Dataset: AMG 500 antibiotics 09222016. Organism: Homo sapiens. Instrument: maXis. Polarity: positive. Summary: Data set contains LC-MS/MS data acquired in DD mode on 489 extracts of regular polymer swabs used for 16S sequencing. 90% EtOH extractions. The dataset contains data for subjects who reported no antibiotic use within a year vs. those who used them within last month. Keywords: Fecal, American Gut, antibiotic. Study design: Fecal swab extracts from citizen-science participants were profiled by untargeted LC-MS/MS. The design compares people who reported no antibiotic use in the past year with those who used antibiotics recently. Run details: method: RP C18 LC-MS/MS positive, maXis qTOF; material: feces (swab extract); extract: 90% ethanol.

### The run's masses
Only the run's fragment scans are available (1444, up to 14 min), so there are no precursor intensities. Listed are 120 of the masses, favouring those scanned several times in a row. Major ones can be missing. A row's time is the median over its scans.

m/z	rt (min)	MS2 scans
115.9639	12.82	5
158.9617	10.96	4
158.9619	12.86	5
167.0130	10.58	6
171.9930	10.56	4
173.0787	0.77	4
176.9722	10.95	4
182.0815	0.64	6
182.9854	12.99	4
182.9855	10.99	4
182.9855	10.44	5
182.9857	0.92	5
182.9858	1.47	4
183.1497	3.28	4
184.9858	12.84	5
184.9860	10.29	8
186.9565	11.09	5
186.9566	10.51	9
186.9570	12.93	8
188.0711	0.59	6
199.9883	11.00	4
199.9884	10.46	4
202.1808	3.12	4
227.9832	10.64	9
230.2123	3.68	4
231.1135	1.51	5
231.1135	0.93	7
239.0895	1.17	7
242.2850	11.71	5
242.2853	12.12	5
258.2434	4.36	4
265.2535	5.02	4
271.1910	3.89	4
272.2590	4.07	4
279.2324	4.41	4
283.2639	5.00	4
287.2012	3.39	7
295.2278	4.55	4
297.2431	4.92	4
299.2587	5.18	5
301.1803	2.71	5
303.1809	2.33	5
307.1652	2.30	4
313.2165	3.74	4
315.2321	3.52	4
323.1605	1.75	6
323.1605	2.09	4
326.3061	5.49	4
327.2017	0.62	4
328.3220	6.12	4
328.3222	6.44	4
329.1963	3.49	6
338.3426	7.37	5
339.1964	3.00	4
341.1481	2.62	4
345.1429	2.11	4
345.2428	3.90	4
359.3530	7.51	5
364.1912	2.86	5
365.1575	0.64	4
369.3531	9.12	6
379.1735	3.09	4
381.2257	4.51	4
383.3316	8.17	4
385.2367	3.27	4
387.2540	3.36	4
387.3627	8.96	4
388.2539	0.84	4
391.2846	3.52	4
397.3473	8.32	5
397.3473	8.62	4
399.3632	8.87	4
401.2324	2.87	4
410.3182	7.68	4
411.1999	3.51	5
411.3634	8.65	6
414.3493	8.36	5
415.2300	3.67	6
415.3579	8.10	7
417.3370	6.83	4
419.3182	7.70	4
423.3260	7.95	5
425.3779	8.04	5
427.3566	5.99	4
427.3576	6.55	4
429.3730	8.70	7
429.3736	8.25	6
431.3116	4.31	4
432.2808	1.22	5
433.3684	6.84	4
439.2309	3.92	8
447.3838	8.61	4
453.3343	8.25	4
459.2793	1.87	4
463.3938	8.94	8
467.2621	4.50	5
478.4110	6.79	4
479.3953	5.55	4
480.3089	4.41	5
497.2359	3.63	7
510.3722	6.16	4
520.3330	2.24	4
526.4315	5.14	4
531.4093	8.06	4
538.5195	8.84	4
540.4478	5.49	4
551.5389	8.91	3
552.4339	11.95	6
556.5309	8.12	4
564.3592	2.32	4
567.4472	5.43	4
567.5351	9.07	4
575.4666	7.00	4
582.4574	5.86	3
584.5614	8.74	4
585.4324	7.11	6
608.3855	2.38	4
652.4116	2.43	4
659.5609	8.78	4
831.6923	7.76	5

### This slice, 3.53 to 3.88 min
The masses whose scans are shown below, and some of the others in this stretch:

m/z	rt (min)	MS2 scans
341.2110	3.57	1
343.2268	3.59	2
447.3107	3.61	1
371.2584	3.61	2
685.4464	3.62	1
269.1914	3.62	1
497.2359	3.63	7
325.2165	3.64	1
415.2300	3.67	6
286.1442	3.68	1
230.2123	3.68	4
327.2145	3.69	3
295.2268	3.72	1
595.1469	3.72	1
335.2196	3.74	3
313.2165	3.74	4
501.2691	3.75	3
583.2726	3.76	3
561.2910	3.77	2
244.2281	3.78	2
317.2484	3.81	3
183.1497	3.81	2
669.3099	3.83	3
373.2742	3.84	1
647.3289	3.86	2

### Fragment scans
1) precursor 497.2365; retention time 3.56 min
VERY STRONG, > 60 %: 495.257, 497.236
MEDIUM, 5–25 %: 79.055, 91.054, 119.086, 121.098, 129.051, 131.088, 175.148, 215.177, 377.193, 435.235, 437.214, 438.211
Neutral losses: C2H4O2 to 437.214. By mass alone: 119.086 C9H11+, 91.054 C7H7+, 79.055 C6H7+. Often a marker: 91.054 (benzyl or tropylium); isomers are possible.

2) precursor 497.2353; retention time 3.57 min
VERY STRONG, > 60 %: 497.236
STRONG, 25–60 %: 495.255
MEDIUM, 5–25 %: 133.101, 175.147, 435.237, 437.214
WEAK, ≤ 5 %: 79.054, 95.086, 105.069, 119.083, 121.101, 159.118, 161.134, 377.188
Ion formula probably C23H38NaO10+. This ion alone may not settle the call.

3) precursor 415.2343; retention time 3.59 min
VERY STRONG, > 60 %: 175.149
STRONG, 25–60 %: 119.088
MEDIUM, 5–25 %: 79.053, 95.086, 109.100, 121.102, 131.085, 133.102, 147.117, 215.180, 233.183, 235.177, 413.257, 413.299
Ion formula probably C21H35O8+. Confidence 0.60.
Assigned peaks: m/z 79.053 C6H7+; m/z 95.086 C7H11+; m/z 131.085 C10H11+; m/z 133.102 C10H13+; m/z 147.117 C11H15+; m/z 175.149 C13H19+; m/z 215.180 C16H23+

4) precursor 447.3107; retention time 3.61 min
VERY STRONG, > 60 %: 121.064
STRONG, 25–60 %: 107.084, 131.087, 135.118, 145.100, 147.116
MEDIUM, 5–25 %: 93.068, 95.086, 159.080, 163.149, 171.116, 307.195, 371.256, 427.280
The ion is C27H43O5+.

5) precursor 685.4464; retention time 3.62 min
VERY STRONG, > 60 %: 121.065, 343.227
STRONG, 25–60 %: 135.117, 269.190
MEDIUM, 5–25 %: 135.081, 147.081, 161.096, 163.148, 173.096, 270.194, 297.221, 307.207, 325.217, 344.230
The ion is C44H61O6+. Confidence 0.93.
Assigned peaks: m/z 121.065 C8H9O+; m/z 135.081 C9H11O+; m/z 135.117 C10H15+; m/z 147.081 C10H11O+; m/z 161.096 C11H13O+; m/z 163.148 C12H19+; m/z 173.096 C12H13O+; m/z 269.190 C19H25O+; m/z 297.221 C21H29O+; m/z 307.207 C22H27O+; m/z 325.217 C22H29O2+; m/z 343.227 C22H31O3+

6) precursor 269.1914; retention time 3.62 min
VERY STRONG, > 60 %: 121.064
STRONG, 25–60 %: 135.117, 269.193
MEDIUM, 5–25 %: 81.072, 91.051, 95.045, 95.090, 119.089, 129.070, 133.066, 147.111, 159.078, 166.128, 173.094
The ion is C19H25O+. Confidence 0.96.
Assigned peaks: m/z 121.064 C8H9O+; m/z 129.070 C10H9+; m/z 135.117 C10H15+

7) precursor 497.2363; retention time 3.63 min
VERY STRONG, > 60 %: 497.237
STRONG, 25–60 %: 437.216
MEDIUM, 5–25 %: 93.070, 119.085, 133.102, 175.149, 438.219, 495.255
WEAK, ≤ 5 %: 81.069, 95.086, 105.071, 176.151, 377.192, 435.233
Ion formula probably C23H38NaO10+. This ion alone may not settle the call.

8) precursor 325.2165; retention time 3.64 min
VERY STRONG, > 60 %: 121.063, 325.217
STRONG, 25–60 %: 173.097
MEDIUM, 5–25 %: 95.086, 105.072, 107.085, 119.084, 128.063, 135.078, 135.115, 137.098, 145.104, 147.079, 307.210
The ion is C22H29O2+.

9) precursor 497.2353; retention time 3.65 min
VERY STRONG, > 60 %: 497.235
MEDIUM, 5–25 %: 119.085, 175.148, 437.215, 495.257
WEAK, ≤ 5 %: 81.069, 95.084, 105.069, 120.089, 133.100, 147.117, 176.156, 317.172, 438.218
Ion formula probably C23H38NaO10+. Confidence 0.68.
Assigned peaks: m/z 81.069 C6H9+; m/z 119.085 C9H11+; m/z 133.100 C10H13+; m/z 147.117 C11H15+; m/z 175.148 C13H19+; m/z 176.156 C13H20+•; m/z 317.172 C17H26NaO4+; m/z 497.235 C23H38NaO10+ (precursor)

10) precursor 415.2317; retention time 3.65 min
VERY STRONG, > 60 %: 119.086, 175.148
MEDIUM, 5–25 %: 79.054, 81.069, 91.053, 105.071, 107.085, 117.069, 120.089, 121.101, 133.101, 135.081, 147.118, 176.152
C21H35O8+; most likely C21H34O8 as [M+H]+. No structure assigned. Confidence 0.90.
Ranked candidates for C21H34O8 [M+H]+: CC(=O)OC(C)C=CC1=C(C)CC(OC2OC(CO)C(O)C(O)C2O)CC1(C)C (in silico) (11%); none of these (89%)
Assigned peaks: m/z 79.054 C6H7+; m/z 81.069 C6H9+; m/z 91.053 C7H7+; m/z 107.085 C8H11+; m/z 117.069 C9H9+; m/z 119.086 C9H11+; m/z 121.101 C9H13+; m/z 133.101 C10H13+; m/z 135.081 C9H11O+; m/z 175.148 C13H19+

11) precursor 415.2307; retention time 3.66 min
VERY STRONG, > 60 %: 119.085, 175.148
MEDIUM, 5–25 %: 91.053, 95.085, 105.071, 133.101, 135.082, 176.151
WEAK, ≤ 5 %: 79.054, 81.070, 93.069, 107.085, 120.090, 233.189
C21H35O8+; most likely C21H34O8 as [M+H]+. No structure assigned. Confidence 0.90.
Ranked candidates for C21H34O8 [M+H]+: CC(=O)OC(C)C=CC1=C(C)CC(OC2OC(CO)C(O)C(O)C2O)CC1(C)C (in silico) (11%); none of these (89%)
Assigned peaks: m/z 79.054 C6H7+; m/z 91.053 C7H7+; m/z 93.069 C7H9+; m/z 95.085 C7H11+; m/z 105.071 C8H9+; m/z 107.085 C8H11+; m/z 119.085 C9H11+; m/z 133.101 C10H13+; m/z 175.148 C13H19+

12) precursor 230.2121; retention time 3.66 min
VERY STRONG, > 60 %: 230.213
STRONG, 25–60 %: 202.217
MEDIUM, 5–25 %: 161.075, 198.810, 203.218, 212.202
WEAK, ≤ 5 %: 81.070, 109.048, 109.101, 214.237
Ion formula probably C13H28NO2+.

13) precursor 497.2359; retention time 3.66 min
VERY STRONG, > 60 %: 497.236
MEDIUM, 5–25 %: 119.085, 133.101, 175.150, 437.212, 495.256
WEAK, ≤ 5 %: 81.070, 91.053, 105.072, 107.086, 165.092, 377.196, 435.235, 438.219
Ion formula probably C23H38NaO10+. Confidence 0.68.
Assigned peaks: m/z 81.070 C6H9+; m/z 107.086 C8H11+; m/z 119.085 C9H11+; m/z 133.101 C10H13+; m/z 165.092 C10H13O2+; m/z 377.196 C21H29O6+; m/z 435.235 C22H36NaO7+ (loss of CH2O3); m/z 437.212 C21H34NaO8+ (loss of C2H4O2); m/z 497.236 C23H38NaO10+ (precursor)

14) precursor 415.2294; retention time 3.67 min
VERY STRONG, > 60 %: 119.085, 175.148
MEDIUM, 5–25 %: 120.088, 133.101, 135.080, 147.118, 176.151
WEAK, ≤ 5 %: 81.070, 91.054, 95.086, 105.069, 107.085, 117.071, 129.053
By mass alone: 133.101 C10H13+, 119.085 C9H11+.

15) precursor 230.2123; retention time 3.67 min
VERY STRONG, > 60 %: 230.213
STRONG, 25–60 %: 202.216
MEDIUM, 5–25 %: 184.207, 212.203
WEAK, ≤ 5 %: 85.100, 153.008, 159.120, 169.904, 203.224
Neutral losses: CH2O2 to 184.207. By mass alone: 85.100 C6H13+.

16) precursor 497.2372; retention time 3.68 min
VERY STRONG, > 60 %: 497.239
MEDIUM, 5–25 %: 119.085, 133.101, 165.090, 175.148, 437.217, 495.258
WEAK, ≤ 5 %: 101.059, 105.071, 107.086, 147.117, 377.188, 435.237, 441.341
Ion formula probably C23H38NaO10+. Confidence 0.68.
Assigned peaks: m/z 101.059 C5H9O2+; m/z 105.071 C8H9+; m/z 107.086 C8H11+; m/z 119.085 C9H11+; m/z 133.101 C10H13+; m/z 147.117 C11H15+; m/z 165.090 C10H13O2+; m/z 175.148 C13H19+; m/z 435.237 C22H36NaO7+ (loss of CH2O3); m/z 437.217 C23H33O8+; m/z 497.239 C23H38NaO10+ (precursor)

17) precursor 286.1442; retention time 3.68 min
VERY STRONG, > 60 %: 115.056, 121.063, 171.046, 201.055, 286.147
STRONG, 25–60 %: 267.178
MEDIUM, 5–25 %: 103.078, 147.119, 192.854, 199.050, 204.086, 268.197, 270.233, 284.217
Unassigned.

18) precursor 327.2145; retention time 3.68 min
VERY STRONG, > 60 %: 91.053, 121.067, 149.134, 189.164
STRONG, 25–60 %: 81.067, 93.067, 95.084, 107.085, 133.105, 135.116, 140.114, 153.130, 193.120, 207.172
By mass alone: 135.116 C10H15+, 107.085 C8H11+.

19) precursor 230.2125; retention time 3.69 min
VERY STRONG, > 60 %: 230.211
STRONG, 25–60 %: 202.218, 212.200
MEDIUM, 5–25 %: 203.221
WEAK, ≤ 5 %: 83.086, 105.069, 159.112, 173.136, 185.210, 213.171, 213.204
The ion is C13H28NO2+. A better scan would help confirm this.

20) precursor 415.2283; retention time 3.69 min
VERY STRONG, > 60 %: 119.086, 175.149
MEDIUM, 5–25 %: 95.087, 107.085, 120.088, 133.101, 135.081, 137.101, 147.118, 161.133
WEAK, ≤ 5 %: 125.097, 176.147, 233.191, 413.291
By mass alone: 161.133 C12H17+, 135.081 C9H11O+, 133.101 C10H13+, 119.086 C9H11+, 107.085 C8H11+.

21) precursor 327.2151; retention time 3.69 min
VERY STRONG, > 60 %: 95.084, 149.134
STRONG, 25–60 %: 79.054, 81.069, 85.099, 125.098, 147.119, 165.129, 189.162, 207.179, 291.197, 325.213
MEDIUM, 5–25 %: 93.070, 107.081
Ion formula probably C18H31O5+. A better scan would help confirm this. Much of the strong signal is not assigned to this ion.

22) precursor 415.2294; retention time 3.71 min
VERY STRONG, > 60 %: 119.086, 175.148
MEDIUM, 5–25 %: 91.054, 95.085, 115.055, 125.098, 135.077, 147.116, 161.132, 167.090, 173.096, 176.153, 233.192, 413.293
By mass alone: 161.132 C12H17+, 119.086 C9H11+, 115.055 C9H7+, 95.085 C7H11+, 91.054 C7H7+.

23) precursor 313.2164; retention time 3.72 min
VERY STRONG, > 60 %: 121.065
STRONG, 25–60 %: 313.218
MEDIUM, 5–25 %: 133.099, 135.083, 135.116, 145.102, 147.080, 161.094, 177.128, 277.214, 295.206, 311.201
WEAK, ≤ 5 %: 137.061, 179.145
C21H29O2+; most likely C21H28O2 as [M+H]+. No structure assigned. Confidence 0.88.
Ranked candidates for C21H28O2 [M+H]+: Delta(1)-progesterone, CC(=O)C1CCC2C3CCC4=CC(=O)C=CC4(C)C3CCC12C (48%); CCCC12CCC3C(CCC4=CC(=O)C=CC43C)C1CCC2=O (5%); 18-hydroxypregna-1,4,20-trien-3-one, C=CC1CCC2C3CCC4=CC(=O)C=CC4(C)C3CCC12CO (5%); none of these (42%)
Assigned peaks: m/z 121.065 C8H9O+; m/z 135.116 C10H15+; m/z 145.102 C11H13+; m/z 147.080 C10H11O+; m/z 177.128 C12H17O+; m/z 295.206 C21H27O+ (loss of H2O); m/z 313.218 C21H29O2+ (precursor)

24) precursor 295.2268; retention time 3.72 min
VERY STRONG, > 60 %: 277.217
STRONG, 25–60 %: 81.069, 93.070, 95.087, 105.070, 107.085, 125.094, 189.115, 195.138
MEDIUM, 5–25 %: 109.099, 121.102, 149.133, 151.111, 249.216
The ion is C18H31O3+. Confidence 1.00.
Assigned peaks: m/z 81.069 C6H9+; m/z 93.070 C7H9+; m/z 105.070 C8H9+; m/z 107.085 C8H11+; m/z 121.102 C9H13+; m/z 149.133 C11H17+; m/z 151.111 C10H15O+; m/z 195.138 C12H19O2+; m/z 277.217 C18H29O2+ (loss of H2O)

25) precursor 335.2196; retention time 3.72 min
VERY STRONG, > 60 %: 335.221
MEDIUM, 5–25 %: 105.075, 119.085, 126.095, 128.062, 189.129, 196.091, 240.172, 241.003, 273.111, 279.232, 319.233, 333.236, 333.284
Ion formula probably C18H32NaO4+. A better scan would help confirm this.

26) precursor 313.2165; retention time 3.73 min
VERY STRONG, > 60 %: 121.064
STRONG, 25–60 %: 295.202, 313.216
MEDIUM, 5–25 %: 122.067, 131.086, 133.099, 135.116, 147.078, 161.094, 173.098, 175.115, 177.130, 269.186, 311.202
Ion formula probably C21H29O2+. A better scan would help confirm this. Confidence 0.84.
Ranked candidates for C21H28O2 [M+H]+: Delta(1)-progesterone, CC(=O)C1CCC2C3CCC4=CC(=O)C=CC4(C)C3CCC12C (24%); none of these (76%)
Assigned peaks: m/z 121.064 C8H9O+; m/z 131.086 C10H11+; m/z 135.116 C10H15+; m/z 313.216 C21H29O2+ (precursor)

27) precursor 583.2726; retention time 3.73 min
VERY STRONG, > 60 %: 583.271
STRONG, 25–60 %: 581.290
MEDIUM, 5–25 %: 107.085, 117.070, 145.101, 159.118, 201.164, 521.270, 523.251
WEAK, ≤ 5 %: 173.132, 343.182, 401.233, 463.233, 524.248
Ion formula probably C27H44NaO12+. A better scan would help confirm this. Confidence 0.78.
Assigned peaks: m/z 107.085 C8H11+; m/z 117.070 C9H9+; m/z 145.101 C11H13+; m/z 173.132 C13H17+; m/z 201.164 C15H21+; m/z 401.233 C24H33O5+; m/z 463.233 C25H35O8+; m/z 521.270 C26H42NaO9+ (loss of CH2O3); m/z 523.251 C25H40NaO10+ (loss of C2H4O2); m/z 583.271 C27H44NaO12+ (precursor)

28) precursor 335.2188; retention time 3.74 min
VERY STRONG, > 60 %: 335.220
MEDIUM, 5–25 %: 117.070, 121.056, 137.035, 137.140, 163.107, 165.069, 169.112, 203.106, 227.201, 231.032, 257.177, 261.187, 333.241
Ion formula probably C18H32NaO4+. A better scan would help confirm this.

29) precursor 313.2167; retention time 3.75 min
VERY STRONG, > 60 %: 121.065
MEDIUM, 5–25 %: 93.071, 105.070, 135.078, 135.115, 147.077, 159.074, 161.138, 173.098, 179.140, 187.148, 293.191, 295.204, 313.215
C21H29O2+; most likely C21H28O2 as [M+H]+. No structure assigned. Confidence 0.85.
Ranked candidates for C21H28O2 [M+H]+: Delta(1)-progesterone, CC(=O)C1CCC2C3CCC4=CC(=O)C=CC4(C)C3CCC12C (25%); 18-hydroxypregna-1,4,20-trien-3-one, C=CC1CCC2C3CCC4=CC(=O)C=CC4(C)C3CCC12CO (10%); CCCC12CCC3C(CCC4=CC(=O)C=CC43C)C1CCC2=O (5%); CC12C=CC(=O)C=C1CCC1C2CCC2(C)C(C3CO3)CCC12 (in silico) (4%); none of these (56%)
Assigned peaks: m/z 105.070 C8H9+; m/z 121.065 C8H9O+; m/z 187.148 C14H19+; m/z 295.204 C21H27O+ (loss of H2O); m/z 313.215 C21H29O2+ (precursor)

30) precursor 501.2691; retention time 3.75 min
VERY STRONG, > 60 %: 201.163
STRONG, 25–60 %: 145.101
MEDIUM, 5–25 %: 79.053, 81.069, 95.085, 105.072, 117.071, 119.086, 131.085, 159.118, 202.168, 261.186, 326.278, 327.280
C25H41O10+; most likely C25H40O10 as [M+H]+. No structure assigned. Confidence 0.78.
Assigned peaks: m/z 79.053 C6H7+; m/z 81.069 C6H9+; m/z 95.085 C7H11+; m/z 117.071 C9H9+; m/z 119.086 C9H11+; m/z 131.085 C10H11+; m/z 145.101 C11H13+; m/z 159.118 C12H15+; m/z 201.163 C15H21+; m/z 261.186 C17H25O2+

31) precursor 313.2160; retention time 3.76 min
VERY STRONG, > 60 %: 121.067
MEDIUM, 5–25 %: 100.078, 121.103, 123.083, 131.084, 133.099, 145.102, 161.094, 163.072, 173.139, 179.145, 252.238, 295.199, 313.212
Ion formula probably C21H29O2+. Much of the strong signal is not assigned to this ion.

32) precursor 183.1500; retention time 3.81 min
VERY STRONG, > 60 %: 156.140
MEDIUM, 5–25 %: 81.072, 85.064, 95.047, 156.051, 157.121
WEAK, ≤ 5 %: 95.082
The ion is C10H19N2O+. A better scan would help confirm this.

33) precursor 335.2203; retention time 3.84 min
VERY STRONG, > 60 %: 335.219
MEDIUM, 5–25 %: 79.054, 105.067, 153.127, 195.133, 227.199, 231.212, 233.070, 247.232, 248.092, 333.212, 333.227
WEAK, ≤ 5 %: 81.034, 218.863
By mass alone: 81.034 C5H5O+, 79.054 C6H7+.

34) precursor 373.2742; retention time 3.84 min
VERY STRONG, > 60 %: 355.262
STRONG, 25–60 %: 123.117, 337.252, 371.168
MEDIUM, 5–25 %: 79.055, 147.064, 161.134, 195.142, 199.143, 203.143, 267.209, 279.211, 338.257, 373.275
The ion is C24H37O3+. Confidence 0.99.
Assigned peaks: m/z 79.055 C6H7+; m/z 123.117 C9H15+; m/z 203.143 C14H19O+; m/z 267.209 C20H27+; m/z 279.211 C21H27+; m/z 337.252 C24H33O+ (loss of 2 H2O); m/z 355.262 C24H35O2+ (loss of H2O); m/z 373.275 C24H37O3+ (precursor)

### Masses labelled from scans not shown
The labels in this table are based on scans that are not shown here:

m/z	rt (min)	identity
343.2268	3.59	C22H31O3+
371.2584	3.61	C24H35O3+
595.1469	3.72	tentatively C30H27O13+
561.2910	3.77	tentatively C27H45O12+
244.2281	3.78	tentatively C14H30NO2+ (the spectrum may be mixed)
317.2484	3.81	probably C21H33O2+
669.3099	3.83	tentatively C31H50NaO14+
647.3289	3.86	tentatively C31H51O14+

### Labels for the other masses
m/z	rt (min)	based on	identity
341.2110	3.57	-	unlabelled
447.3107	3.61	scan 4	probably C27H43O5+
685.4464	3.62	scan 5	C44H61O6+
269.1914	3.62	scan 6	C19H25O+
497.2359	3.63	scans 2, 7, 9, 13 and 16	tentatively C23H38NaO10+
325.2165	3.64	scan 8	probably C22H29O2+
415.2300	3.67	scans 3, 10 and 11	probably C21H34O8 [M+H]+
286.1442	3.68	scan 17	unlabelled
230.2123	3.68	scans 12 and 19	tentatively C13H28NO2+
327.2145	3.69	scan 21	tentatively C18H31O5+ (the spectrum may be mixed)
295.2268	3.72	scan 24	C18H31O3+
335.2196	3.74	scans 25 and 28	tentatively C18H32NaO4+
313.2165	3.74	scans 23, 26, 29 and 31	probably C21H28O2 [M+H]+
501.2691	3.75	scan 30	probably C25H40O10 [M+H]+
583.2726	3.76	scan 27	tentatively C27H44NaO12+
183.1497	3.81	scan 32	probably C10H19N2O+
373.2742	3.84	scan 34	C24H37O3+